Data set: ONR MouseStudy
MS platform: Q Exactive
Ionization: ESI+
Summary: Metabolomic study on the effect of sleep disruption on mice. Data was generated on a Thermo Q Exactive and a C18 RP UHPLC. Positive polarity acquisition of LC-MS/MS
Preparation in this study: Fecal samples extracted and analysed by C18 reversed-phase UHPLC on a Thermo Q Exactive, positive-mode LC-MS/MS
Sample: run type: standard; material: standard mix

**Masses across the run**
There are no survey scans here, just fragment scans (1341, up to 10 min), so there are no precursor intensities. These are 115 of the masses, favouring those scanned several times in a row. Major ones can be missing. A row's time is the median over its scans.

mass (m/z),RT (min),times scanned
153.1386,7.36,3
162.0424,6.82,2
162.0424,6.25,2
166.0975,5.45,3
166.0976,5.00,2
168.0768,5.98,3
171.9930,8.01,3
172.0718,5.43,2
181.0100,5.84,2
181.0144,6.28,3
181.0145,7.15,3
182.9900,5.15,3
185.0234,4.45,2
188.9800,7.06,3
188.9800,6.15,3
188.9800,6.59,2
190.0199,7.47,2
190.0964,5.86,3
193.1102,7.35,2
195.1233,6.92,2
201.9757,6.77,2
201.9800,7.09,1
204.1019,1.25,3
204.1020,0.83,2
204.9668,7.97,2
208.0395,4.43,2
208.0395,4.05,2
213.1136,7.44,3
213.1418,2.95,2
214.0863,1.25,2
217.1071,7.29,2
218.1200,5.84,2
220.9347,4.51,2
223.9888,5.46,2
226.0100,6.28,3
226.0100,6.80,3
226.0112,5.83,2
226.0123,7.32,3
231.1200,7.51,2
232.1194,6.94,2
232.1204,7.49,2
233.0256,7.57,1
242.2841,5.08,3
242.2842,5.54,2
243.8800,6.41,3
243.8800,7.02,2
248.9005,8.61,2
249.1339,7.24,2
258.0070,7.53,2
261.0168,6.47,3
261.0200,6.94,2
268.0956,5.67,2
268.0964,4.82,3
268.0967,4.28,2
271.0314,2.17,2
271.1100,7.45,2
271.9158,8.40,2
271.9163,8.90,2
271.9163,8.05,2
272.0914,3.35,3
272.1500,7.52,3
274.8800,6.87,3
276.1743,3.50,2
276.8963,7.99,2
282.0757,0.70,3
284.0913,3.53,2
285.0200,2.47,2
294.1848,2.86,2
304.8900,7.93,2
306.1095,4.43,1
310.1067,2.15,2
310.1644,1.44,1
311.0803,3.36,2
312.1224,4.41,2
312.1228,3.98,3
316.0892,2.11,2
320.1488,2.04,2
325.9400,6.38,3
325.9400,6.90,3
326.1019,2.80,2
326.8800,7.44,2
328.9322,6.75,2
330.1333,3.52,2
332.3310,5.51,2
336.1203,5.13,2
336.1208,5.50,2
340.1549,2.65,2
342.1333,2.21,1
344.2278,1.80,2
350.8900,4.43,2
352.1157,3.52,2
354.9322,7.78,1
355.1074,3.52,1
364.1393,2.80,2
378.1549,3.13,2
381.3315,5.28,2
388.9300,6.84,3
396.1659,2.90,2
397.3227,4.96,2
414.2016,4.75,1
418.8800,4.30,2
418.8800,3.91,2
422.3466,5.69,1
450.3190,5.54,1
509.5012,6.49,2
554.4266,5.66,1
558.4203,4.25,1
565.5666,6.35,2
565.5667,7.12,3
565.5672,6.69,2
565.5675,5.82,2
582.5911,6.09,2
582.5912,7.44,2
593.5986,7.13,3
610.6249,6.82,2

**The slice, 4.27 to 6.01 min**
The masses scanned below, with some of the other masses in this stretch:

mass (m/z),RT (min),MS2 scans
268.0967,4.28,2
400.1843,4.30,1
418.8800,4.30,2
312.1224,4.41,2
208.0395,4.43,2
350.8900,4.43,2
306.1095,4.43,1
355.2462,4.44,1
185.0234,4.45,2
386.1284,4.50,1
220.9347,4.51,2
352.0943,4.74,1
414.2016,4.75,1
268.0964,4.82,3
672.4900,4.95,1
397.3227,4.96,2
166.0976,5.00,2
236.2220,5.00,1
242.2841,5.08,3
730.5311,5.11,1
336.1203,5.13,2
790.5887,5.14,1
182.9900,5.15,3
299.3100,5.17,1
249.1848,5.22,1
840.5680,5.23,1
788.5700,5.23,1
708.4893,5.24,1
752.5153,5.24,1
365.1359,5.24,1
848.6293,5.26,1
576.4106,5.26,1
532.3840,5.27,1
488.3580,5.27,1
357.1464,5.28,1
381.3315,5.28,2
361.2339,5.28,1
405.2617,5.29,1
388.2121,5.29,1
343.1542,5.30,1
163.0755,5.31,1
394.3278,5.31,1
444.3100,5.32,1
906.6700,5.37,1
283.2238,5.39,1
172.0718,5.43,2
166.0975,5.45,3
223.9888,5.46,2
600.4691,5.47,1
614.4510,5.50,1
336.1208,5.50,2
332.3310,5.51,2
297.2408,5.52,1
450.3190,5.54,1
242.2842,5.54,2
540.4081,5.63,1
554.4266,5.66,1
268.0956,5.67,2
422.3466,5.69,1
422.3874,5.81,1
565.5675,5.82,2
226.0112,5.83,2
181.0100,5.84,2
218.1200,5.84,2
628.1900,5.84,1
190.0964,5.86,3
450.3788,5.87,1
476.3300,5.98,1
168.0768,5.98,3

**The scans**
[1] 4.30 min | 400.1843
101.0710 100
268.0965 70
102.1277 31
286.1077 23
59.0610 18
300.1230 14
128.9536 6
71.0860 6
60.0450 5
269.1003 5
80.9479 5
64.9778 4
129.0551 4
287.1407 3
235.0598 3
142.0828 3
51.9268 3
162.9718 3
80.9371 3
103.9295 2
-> Small ions: 102.1277 C6H16N+, 101.0710 C4H9N2O+, 71.0860 C5H11+, 60.0450 C2H6NO+, 59.0610 C2H7N2+. Formula: undetermined. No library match.

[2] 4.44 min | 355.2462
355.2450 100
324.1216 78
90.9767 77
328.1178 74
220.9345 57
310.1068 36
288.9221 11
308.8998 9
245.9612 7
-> The ion is C18H36NaO5+. Another ion of the same compound would help confirm this. Some main peaks are unassigned, so the spectrum may be mixed.

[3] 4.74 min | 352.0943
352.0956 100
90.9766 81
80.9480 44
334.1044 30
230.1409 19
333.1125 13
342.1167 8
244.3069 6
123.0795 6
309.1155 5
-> Ion formula probably C18H19KNO4+. Another ion of the same compound would help confirm this. Some main peaks are unassigned, so the spectrum may be mixed.

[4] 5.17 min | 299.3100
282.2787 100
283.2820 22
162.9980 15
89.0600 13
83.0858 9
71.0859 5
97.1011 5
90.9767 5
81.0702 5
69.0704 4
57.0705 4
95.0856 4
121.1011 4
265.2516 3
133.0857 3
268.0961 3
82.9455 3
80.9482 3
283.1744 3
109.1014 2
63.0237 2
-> Small ions: 89.0600 C4H9O2+, 83.0858 C6H11+, 71.0859 C5H11+. Formula: undetermined. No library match.

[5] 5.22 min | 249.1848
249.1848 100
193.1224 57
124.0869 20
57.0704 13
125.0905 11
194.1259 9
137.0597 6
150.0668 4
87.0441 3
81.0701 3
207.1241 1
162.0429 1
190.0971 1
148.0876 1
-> [M+H]+ of C16H24O2, probably 3',5'-Bis(tert-butyl)-4'-hydroxyacetophenone, CC(=O)c1cc(C(C)(C)C)c(O)c(C(C)(C)C)c1.
Candidates for C16H24O2 [M+H]+, with the chance of each: 0.71 3',5'-Bis(tert-butyl)-4'-hydroxyacetophenone, CC(=O)c1cc(C(C)(C)C)c(O)c(C(C)(C)C)c1; 0.06 methyl 3,5-ditert-butylbenzoate, COC(=O)c1cc(C(C)(C)C)cc(C(C)(C)C)c1; 0.04 3,5-ditert-butyl-2-methoxybenzaldehyde, COc1c(C=O)cc(C(C)(C)C)cc1C(C)(C)C; 0.19 other
Annotated peaks: 249.1848: C16H25O2+ (precursor); 193.1224: C12H17O2+ from *c1cc(C(C)=O)cc(C(C)(C)C)c1O; 137.0597: C8H9O2+; 87.0441: C4H7O2+; 81.0701: C6H9+; 57.0704: C4H9+ from *C(C)(C)C

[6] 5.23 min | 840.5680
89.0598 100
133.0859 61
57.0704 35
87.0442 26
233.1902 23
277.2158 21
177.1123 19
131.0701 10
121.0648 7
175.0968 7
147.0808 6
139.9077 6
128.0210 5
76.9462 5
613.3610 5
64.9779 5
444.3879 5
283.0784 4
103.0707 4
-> [M+NH4]+ of C42H78O15, probably Triton X-100.14, CC(C)(C)CC(C)(C)c1ccc(OCCOCCOCCOCCOCCOCCOCCOCCOCCOCCOCCOCCOCCOCCO)cc1. Likely class: Benzene and substituted derivatives.
Candidates for C42H78O15 [M+NH4]+, with the chance of each: 0.76 Triton X-100.14, CC(C)(C)CC(C)(C)c1ccc(OCCOCCOCCOCCOCCOCCOCCOCCOCCOCCOCCOCCOCCOCCO)cc1; 0.03 CCCCCCCCc1ccc(OCCOCCOCCOCCOCCOCCOCCOCCOCCOCCOCCOCCOCCOCCO)cc1; 0.21 other
Annotated peaks: 277.2158: C18H29O2+ from *CCOCCOc1ccc(C(C)(C)CC(C)(C)C)cc1; 233.1902: C16H25O+ from *CCOc1ccc(C(C)(C)CC(C)(C)C)cc1; 177.1123: C8H17O4+ from *CCOCCOCCOCCO; 175.0968: C8H15O4+; 147.0808: C10H11O+; 133.0859: C6H13O3+ from *CCOCCOCCO; 131.0701: C6H11O3+; 121.0648: C8H9O+; 89.0598: C4H9O2+ from *CCOCCO; 87.0442: C4H7O2+; 57.0704: C4H9+ from *C(C)(C)C

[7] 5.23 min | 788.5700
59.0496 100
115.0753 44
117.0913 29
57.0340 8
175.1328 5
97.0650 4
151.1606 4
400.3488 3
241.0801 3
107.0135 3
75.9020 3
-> Ion formula probably C39H82NO14+.
Annotated peaks: 175.1328: C9H19O3+; 117.0913: C6H13O2+; 115.0753: C6H11O2+; 97.0650: C6H9O+; 59.0496: C3H7O+; 57.0340: C3H5O+

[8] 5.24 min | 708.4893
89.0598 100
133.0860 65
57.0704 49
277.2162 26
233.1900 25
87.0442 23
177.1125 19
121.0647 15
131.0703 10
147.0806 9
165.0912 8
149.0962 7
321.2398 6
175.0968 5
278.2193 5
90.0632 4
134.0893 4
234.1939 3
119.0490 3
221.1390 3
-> [M+NH4]+ of C36H66O12, probably Octoxynol-11, CC(C)(C)CC(C)(C)c1ccc(OCCOCCOCCOCCOCCOCCOCCOCCOCCOCCOCCO)cc1. Likely class: Benzene and substituted derivatives.
Candidates for C36H66O12 [M+NH4]+, with the chance of each: 0.75 Octoxynol-11, CC(C)(C)CC(C)(C)c1ccc(OCCOCCOCCOCCOCCOCCOCCOCCOCCOCCOCCO)cc1; 0.03 CCCCCCCCc1ccc(OCCOCCOCCOCCOCCOCCOCCOCCOCCOCCOCCO)cc1; 0.22 other
Annotated peaks: 277.2162: C18H29O2+ from *CCOCCOc1ccc(C(C)(C)CC(C)(C)C)cc1; 233.1900: C16H25O+ from *CCOc1ccc(C(C)(C)CC(C)(C)C)cc1; 177.1125: C8H17O4+ from *CCOCCOCCOCCO; 175.0968: C8H15O4+; 165.0912: C10H13O2+; 149.0962: C10H13O+; 147.0806: C10H11O+; 133.0860: C6H13O3+ from *CCOCCOCCO; 131.0703: C6H11O3+; 121.0647: C8H9O+; 89.0598: C4H9O2+ from *CCOCCO; 87.0442: C4H7O2+; 57.0704: C4H9+ from *C(C)(C)C

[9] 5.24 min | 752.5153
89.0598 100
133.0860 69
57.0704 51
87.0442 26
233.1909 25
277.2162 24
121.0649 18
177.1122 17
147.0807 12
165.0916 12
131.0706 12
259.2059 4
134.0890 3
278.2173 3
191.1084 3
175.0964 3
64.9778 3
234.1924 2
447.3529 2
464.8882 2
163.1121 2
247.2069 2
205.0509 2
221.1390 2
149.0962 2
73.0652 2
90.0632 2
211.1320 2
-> [M+NH4]+ of C38H70O13, probably CC(C)(C)CC(C)(C)c1ccc(OCCOCCOCCOCCOCCOCCOCCOCCOCCOCCOCCOCCO)cc1. Likely class: Benzene and substituted derivatives.
Candidates for C38H70O13 [M+NH4]+, with the chance of each: 0.75 CC(C)(C)CC(C)(C)c1ccc(OCCOCCOCCOCCOCCOCCOCCOCCOCCOCCOCCOCCO)cc1; 0.04 CCCCCCCCc1ccc(OCCOCCOCCOCCOCCOCCOCCOCCOCCOCCOCCOCCO)cc1; 0.21 other
Annotated peaks: 277.2162: C18H29O2+ from *CCOCCOc1ccc(C(C)(C)CC(C)(C)C)cc1; 233.1909: C16H25O+ from *CCOc1ccc(C(C)(C)CC(C)(C)C)cc1; 177.1122: C8H17O4+ from *CCOCCOCCOCCO; 165.0916: C10H13O2+; 147.0807: C10H11O+; 133.0860: C6H13O3+ from *CCOCCOCCO; 131.0706: C6H11O3+; 121.0649: C8H9O+; 89.0598: C4H9O2+ from *CCOCCO; 87.0442: C4H7O2+; 57.0704: C4H9+ from *C(C)(C)C

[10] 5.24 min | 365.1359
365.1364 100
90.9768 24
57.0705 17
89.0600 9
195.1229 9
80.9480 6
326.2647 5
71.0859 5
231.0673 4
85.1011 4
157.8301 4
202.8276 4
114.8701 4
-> The ion is C20H22NaO5+. Another ion of the same compound would help confirm this.

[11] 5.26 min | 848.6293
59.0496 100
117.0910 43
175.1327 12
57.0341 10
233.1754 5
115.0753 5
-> [M+NH4]+ of C42H86O15, probably CC(O)COC(C)COC(C)COC(C)COC(C)COC(C)COC(C)COC(C)COC(C)COC(C)COC(C)COC(C)COC(C)COC(C)CO. Likely class: Organooxygen compounds.
Candidates for C42H86O15 [M+NH4]+, with the chance of each: 0.80 CC(O)COC(C)COC(C)COC(C)COC(C)COC(C)COC(C)COC(C)COC(C)COC(C)COC(C)COC(C)COC(C)COC(C)CO; 0.20 other
Annotated peaks: 233.1754: C12H25O4+; 175.1327: C9H19O3+; 117.0910: C6H13O2+; 115.0753: C6H11O2+; 59.0496: C3H7O+; 57.0341: C3H5O+

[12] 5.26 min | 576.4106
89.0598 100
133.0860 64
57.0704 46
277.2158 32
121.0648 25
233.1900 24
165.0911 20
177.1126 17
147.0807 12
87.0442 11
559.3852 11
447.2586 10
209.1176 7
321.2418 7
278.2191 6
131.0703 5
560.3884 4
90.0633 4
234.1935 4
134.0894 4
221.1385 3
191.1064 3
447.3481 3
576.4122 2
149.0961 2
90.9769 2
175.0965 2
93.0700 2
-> [M+NH4]+ of C30H54O9; best candidate, uncertain: Anapoe-X-114, CC(C)(C)CC(C)(C)c1ccc(OCCOCCOCCOCCOCCOCCOCCOCCO)cc1.
Candidates for C30H54O9 [M+NH4]+, with the chance of each: 0.54 Anapoe-X-114, CC(C)(C)CC(C)(C)c1ccc(OCCOCCOCCOCCOCCOCCOCCOCCO)cc1; 0.11 CCCCCCCCc1ccc(OCCOCCOCCOCCOCCOCCOCCOCCO)cc1; 0.35 other
Annotated peaks: 576.4122: C30H58NO9+ (precursor); 559.3852: C30H55O9+; 447.2586: C22H39O9+; 277.2158: C18H29O2+; 233.1900: C16H25O+; 209.1176: C12H17O3+; 177.1126: C8H17O4+; 165.0911: C10H13O2+; 147.0807: C10H11O+; 133.0860: C6H13O3+; 131.0703: C6H11O3+; 121.0648: C8H9O+; 89.0598: C4H9O2+; 87.0442: C4H7O2+; 57.0704: C4H9+

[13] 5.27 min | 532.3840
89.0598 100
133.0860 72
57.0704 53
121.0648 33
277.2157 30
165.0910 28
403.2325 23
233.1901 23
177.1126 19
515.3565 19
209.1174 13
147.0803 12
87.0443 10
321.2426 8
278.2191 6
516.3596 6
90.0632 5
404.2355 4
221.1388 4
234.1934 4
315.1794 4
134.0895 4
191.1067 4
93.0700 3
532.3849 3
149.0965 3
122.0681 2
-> [M+NH4]+ of C28H50O8, probably CC(C)(C)CC(C)(C)c1ccc(OCCOCCOCCOCCOCCOCCOCCO)cc1. Likely class: Benzene and substituted derivatives.
Candidates for C28H50O8 [M+NH4]+, with the chance of each: 0.77 CC(C)(C)CC(C)(C)c1ccc(OCCOCCOCCOCCOCCOCCOCCO)cc1; 0.23 other
Annotated peaks: 532.3849: C28H54NO8+ (precursor); 515.3565: C28H51O8+; 403.2325: C20H35O8+ from *c1ccc(OCCOCCOCCOCCOCCOCCOCCO)cc1; 277.2157: C18H29O2+ from *CCOCCOc1ccc(C(C)(C)CC(C)(C)C)cc1; 233.1901: C16H25O+ from *CCOc1ccc(C(C)(C)CC(C)(C)C)cc1; 209.1174: C12H17O3+; 165.0910: C10H13O2+; 147.0803: C10H11O+; 121.0648: C8H9O+; 87.0443: C4H7O2+; 57.0704: C4H9+ from *C(C)(C)C

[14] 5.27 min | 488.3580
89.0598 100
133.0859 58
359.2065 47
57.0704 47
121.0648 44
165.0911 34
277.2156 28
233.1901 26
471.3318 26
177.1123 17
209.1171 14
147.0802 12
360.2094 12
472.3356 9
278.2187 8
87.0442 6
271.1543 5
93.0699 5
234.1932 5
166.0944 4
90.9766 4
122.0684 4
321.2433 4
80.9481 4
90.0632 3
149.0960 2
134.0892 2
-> [M+NH4]+ of C26H46O7, probably CC(C)(C)CC(C)(C)c1ccc(OCCOCCOCCOCCOCCOCCO)cc1. Likely class: Benzene and substituted derivatives.
Candidates for C26H46O7 [M+NH4]+, with the chance of each: 0.78 CC(C)(C)CC(C)(C)c1ccc(OCCOCCOCCOCCOCCOCCO)cc1; 0.22 other
Annotated peaks: 471.3318: C26H47O7+; 359.2065: C18H31O7+ from *c1ccc(OCCOCCOCCOCCOCCOCCO)cc1; 271.1543: C14H23O5+; 233.1901: C16H25O+ from *CCOc1ccc(C(C)(C)CC(C)(C)C)cc1; 209.1171: C12H17O3+; 165.0911: C10H13O2+; 147.0802: C10H11O+; 121.0648: C8H9O+; 93.0699: C7H9+; 87.0442: C4H7O2+; 57.0704: C4H9+ from *C(C)(C)C

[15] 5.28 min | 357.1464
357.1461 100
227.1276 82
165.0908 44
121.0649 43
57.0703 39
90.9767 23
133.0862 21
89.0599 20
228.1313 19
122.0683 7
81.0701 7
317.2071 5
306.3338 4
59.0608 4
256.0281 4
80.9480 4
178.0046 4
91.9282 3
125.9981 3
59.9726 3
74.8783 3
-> Small ions: 89.0599 C4H9O2+, 81.0701 C6H9+, 57.0703 C4H9+. Often a marker: 89.0599 (polyethylene glycol unit); isomers are possible. Formula: undetermined. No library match.

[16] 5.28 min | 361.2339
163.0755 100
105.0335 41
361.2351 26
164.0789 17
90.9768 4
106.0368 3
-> Ion formula probably C20H34NaO4+.
Annotated peaks: 361.2351: C20H34NaO4+ (precursor); 163.0755: C10H11O2+; 105.0335: C7H5O+

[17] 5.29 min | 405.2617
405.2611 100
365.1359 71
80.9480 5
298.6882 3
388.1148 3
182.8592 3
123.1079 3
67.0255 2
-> Ion formula probably C22H38NaO5+.

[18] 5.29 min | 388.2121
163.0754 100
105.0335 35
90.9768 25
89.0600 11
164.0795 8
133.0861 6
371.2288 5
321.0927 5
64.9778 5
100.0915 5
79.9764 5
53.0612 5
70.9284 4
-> Small ions: 89.0600 C4H9O2+. Candidate ion formulas, none certain: C22H30NO5+ 0.38. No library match.

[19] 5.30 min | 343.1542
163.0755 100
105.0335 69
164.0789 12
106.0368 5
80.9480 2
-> [M+H]+ of C20H22O5; best candidate, uncertain: Di(propylene glycol) dibenzoate, CC(COCC(C)OC(=O)c1ccccc1)OC(=O)c1ccccc1. Likely class: Benzene and substituted derivatives.
Candidates for C20H22O5 [M+H]+, with the chance of each: 0.61 Di(propylene glycol) dibenzoate, CC(COCC(C)OC(=O)c1ccccc1)OC(=O)c1ccccc1; 0.11 2-(2-benzoyloxypropoxy)propyl benzoate, CC(COC(=O)c1ccccc1)OCC(C)OC(=O)c1ccccc1; 0.10 3-(3-benzoyloxypropoxy)propyl benzoate, O=C(OCCCOCCCOC(=O)c1ccccc1)c1ccccc1; 0.09 2-(1-benzoyloxypropan-2-yloxy)propyl benzoate, CC(COC(=O)c1ccccc1)OC(C)COC(=O)c1ccccc1; 0.09 other
Annotated peaks: 163.0755: C10H11O2+; 105.0335: C7H5O+

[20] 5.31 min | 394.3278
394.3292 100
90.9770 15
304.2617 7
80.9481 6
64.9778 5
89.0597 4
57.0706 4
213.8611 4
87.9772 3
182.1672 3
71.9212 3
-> Ion formula probably C22H45NNaO3+. Another ion of the same compound would help confirm this.

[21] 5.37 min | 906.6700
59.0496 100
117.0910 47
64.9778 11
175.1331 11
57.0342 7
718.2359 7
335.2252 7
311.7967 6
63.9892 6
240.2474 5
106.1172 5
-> [M+NH4]+ of C45H92O16, probably CC(O)COC(C)COC(C)COC(C)COC(C)COC(C)COC(C)COC(C)COC(C)COC(C)COC(C)COC(C)COC(C)COC(C)COC(C)CO. Likely class: Organooxygen compounds.
Candidates for C45H92O16 [M+NH4]+, with the chance of each: 0.76 CC(O)COC(C)COC(C)COC(C)COC(C)COC(C)COC(C)COC(C)COC(C)COC(C)COC(C)COC(C)COC(C)COC(C)COC(C)CO; 0.24 other
Annotated peaks: 175.1331: C9H19O3+; 117.0910: C6H13O2+; 59.0496: C3H7O+; 57.0342: C3H5O+

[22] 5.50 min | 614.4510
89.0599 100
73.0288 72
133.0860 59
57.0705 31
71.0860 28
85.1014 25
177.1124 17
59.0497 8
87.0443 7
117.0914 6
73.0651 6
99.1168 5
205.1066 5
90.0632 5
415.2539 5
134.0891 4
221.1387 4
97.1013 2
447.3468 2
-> Ion formula probably C36H62NaO6+. The selected precursor is its M+1 isotope peak.

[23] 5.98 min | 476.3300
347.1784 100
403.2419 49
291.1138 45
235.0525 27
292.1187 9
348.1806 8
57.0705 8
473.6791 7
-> [M+NH4]+ of C28H43O3P; best candidate, uncertain: bis(2,4-ditert-butylphenyl) hydrogen phosphite, CC(C)(C)c1ccc(OP(O)Oc2ccc(C(C)(C)C)cc2C(C)(C)C)c(C(C)(C)C)c1. Likely class: Benzene and substituted derivatives.
Candidates for C28H43O3P [M+NH4]+, with the chance of each: 0.58 bis(2,4-ditert-butylphenyl) hydrogen phosphite, CC(C)(C)c1ccc(OP(O)Oc2ccc(C(C)(C)C)cc2C(C)(C)C)c(C(C)(C)C)c1; 0.42 other
Annotated peaks: 403.2419: C24H36O3P+; 347.1784: C20H28O3P+; 291.1138: C16H20O3P+; 235.0525: C12H12O3P+; 57.0705: C4H9+

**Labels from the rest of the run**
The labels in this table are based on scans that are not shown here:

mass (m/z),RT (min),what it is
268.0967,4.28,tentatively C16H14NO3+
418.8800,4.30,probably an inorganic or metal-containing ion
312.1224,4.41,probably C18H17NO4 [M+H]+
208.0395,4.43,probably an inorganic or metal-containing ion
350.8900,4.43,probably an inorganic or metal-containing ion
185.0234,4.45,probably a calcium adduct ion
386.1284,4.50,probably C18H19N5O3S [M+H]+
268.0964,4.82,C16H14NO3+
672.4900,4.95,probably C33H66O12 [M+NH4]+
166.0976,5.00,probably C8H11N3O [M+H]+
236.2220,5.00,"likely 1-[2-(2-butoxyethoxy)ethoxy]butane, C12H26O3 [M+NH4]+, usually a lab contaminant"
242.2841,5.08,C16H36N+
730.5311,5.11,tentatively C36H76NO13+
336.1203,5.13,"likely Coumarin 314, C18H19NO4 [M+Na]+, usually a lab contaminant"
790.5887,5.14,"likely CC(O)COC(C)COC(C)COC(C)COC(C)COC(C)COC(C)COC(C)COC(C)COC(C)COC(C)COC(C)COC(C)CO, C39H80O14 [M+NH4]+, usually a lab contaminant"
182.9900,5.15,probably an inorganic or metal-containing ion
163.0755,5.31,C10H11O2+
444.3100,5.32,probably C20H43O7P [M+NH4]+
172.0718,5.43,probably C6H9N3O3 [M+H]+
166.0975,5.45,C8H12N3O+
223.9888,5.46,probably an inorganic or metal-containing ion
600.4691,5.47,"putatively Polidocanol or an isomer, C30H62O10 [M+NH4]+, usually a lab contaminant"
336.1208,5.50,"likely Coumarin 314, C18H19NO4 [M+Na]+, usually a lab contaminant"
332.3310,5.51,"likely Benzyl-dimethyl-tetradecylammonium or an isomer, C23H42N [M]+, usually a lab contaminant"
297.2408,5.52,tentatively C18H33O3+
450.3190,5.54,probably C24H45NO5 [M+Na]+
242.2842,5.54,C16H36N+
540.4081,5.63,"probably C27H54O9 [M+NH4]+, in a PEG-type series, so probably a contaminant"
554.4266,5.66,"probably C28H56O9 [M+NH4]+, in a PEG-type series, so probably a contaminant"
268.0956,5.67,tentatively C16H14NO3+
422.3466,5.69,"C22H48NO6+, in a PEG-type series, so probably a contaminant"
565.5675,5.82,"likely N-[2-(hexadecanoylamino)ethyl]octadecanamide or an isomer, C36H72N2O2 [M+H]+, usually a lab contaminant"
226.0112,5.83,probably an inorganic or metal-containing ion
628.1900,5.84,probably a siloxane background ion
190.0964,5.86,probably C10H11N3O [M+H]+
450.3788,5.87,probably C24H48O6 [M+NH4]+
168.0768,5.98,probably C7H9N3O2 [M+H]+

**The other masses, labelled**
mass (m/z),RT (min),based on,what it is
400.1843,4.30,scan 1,no label
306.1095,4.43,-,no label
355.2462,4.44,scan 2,probably C18H36NaO5+ (the spectrum may be mixed)
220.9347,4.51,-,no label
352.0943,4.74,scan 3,tentatively C18H19KNO4+ (the spectrum may be mixed)
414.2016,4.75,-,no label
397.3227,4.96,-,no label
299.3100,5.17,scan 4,no label
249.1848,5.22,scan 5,"likely 3',5'-Bis(tert-butyl)-4'-hydroxyacetophenone, C16H24O2 [M+H]+, usually a lab contaminant"
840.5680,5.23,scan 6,"likely Triton X-100.14, C42H78O15 [M+NH4]+, usually a lab contaminant"
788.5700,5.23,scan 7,tentatively C39H82NO14+
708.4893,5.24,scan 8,"likely Octoxynol-11, C36H66O12 [M+NH4]+, usually a lab contaminant"
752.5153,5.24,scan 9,"likely CC(C)(C)CC(C)(C)c1ccc(OCCOCCOCCOCCOCCOCCOCCOCCOCCOCCOCCOCCO)cc1, C38H70O13 [M+NH4]+, usually a lab contaminant"
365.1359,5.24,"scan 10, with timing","probably [M+Na]+ of the molecule that gives 343.1542 (tentatively Di(propylene glycol) dibenzoate), usually a lab contaminant"
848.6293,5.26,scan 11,"likely CC(O)COC(C)COC(C)COC(C)COC(C)COC(C)COC(C)COC(C)COC(C)COC(C)COC(C)COC(C)COC(C)COC(C)CO, C42H86O15 [M+NH4]+, usually a lab contaminant"
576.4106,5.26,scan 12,"tentatively Anapoe-X-114, C30H54O9 [M+NH4]+, usually a lab contaminant"
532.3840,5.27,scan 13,"likely CC(C)(C)CC(C)(C)c1ccc(OCCOCCOCCOCCOCCOCCOCCO)cc1, C28H50O8 [M+NH4]+, usually a lab contaminant"
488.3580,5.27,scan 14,"likely CC(C)(C)CC(C)(C)c1ccc(OCCOCCOCCOCCOCCOCCO)cc1, C26H46O7 [M+NH4]+, usually a lab contaminant"
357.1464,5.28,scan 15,no label
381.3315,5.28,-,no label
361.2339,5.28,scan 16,tentatively C20H34NaO4+
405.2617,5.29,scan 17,tentatively C22H38NaO5+
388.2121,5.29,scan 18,no label
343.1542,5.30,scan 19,"tentatively Di(propylene glycol) dibenzoate, C20H22O5 [M+H]+, usually a lab contaminant"
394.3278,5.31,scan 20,tentatively C22H45NNaO3+
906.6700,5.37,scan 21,"likely CC(O)COC(C)COC(C)COC(C)COC(C)COC(C)COC(C)COC(C)COC(C)COC(C)COC(C)COC(C)COC(C)COC(C)COC(C)CO, C45H92O16 [M+NH4]+, usually a lab contaminant"
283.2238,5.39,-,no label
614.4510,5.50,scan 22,perhaps an isotope peak of C36H62NaO6+
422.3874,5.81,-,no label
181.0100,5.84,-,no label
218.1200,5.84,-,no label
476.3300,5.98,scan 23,"tentatively bis(2,4-ditert-butylphenyl) hydrogen phosphite, C28H43O3P [M+NH4]+, usually a lab contaminant"

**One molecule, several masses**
- At 5.30 min, 2 masses probably come from one molecule, tentatively Di(propylene glycol) dibenzoate (C20H22O5), usually a lab contaminant: 343.1542 [M+H]+ and 365.1359 [M+Na]+.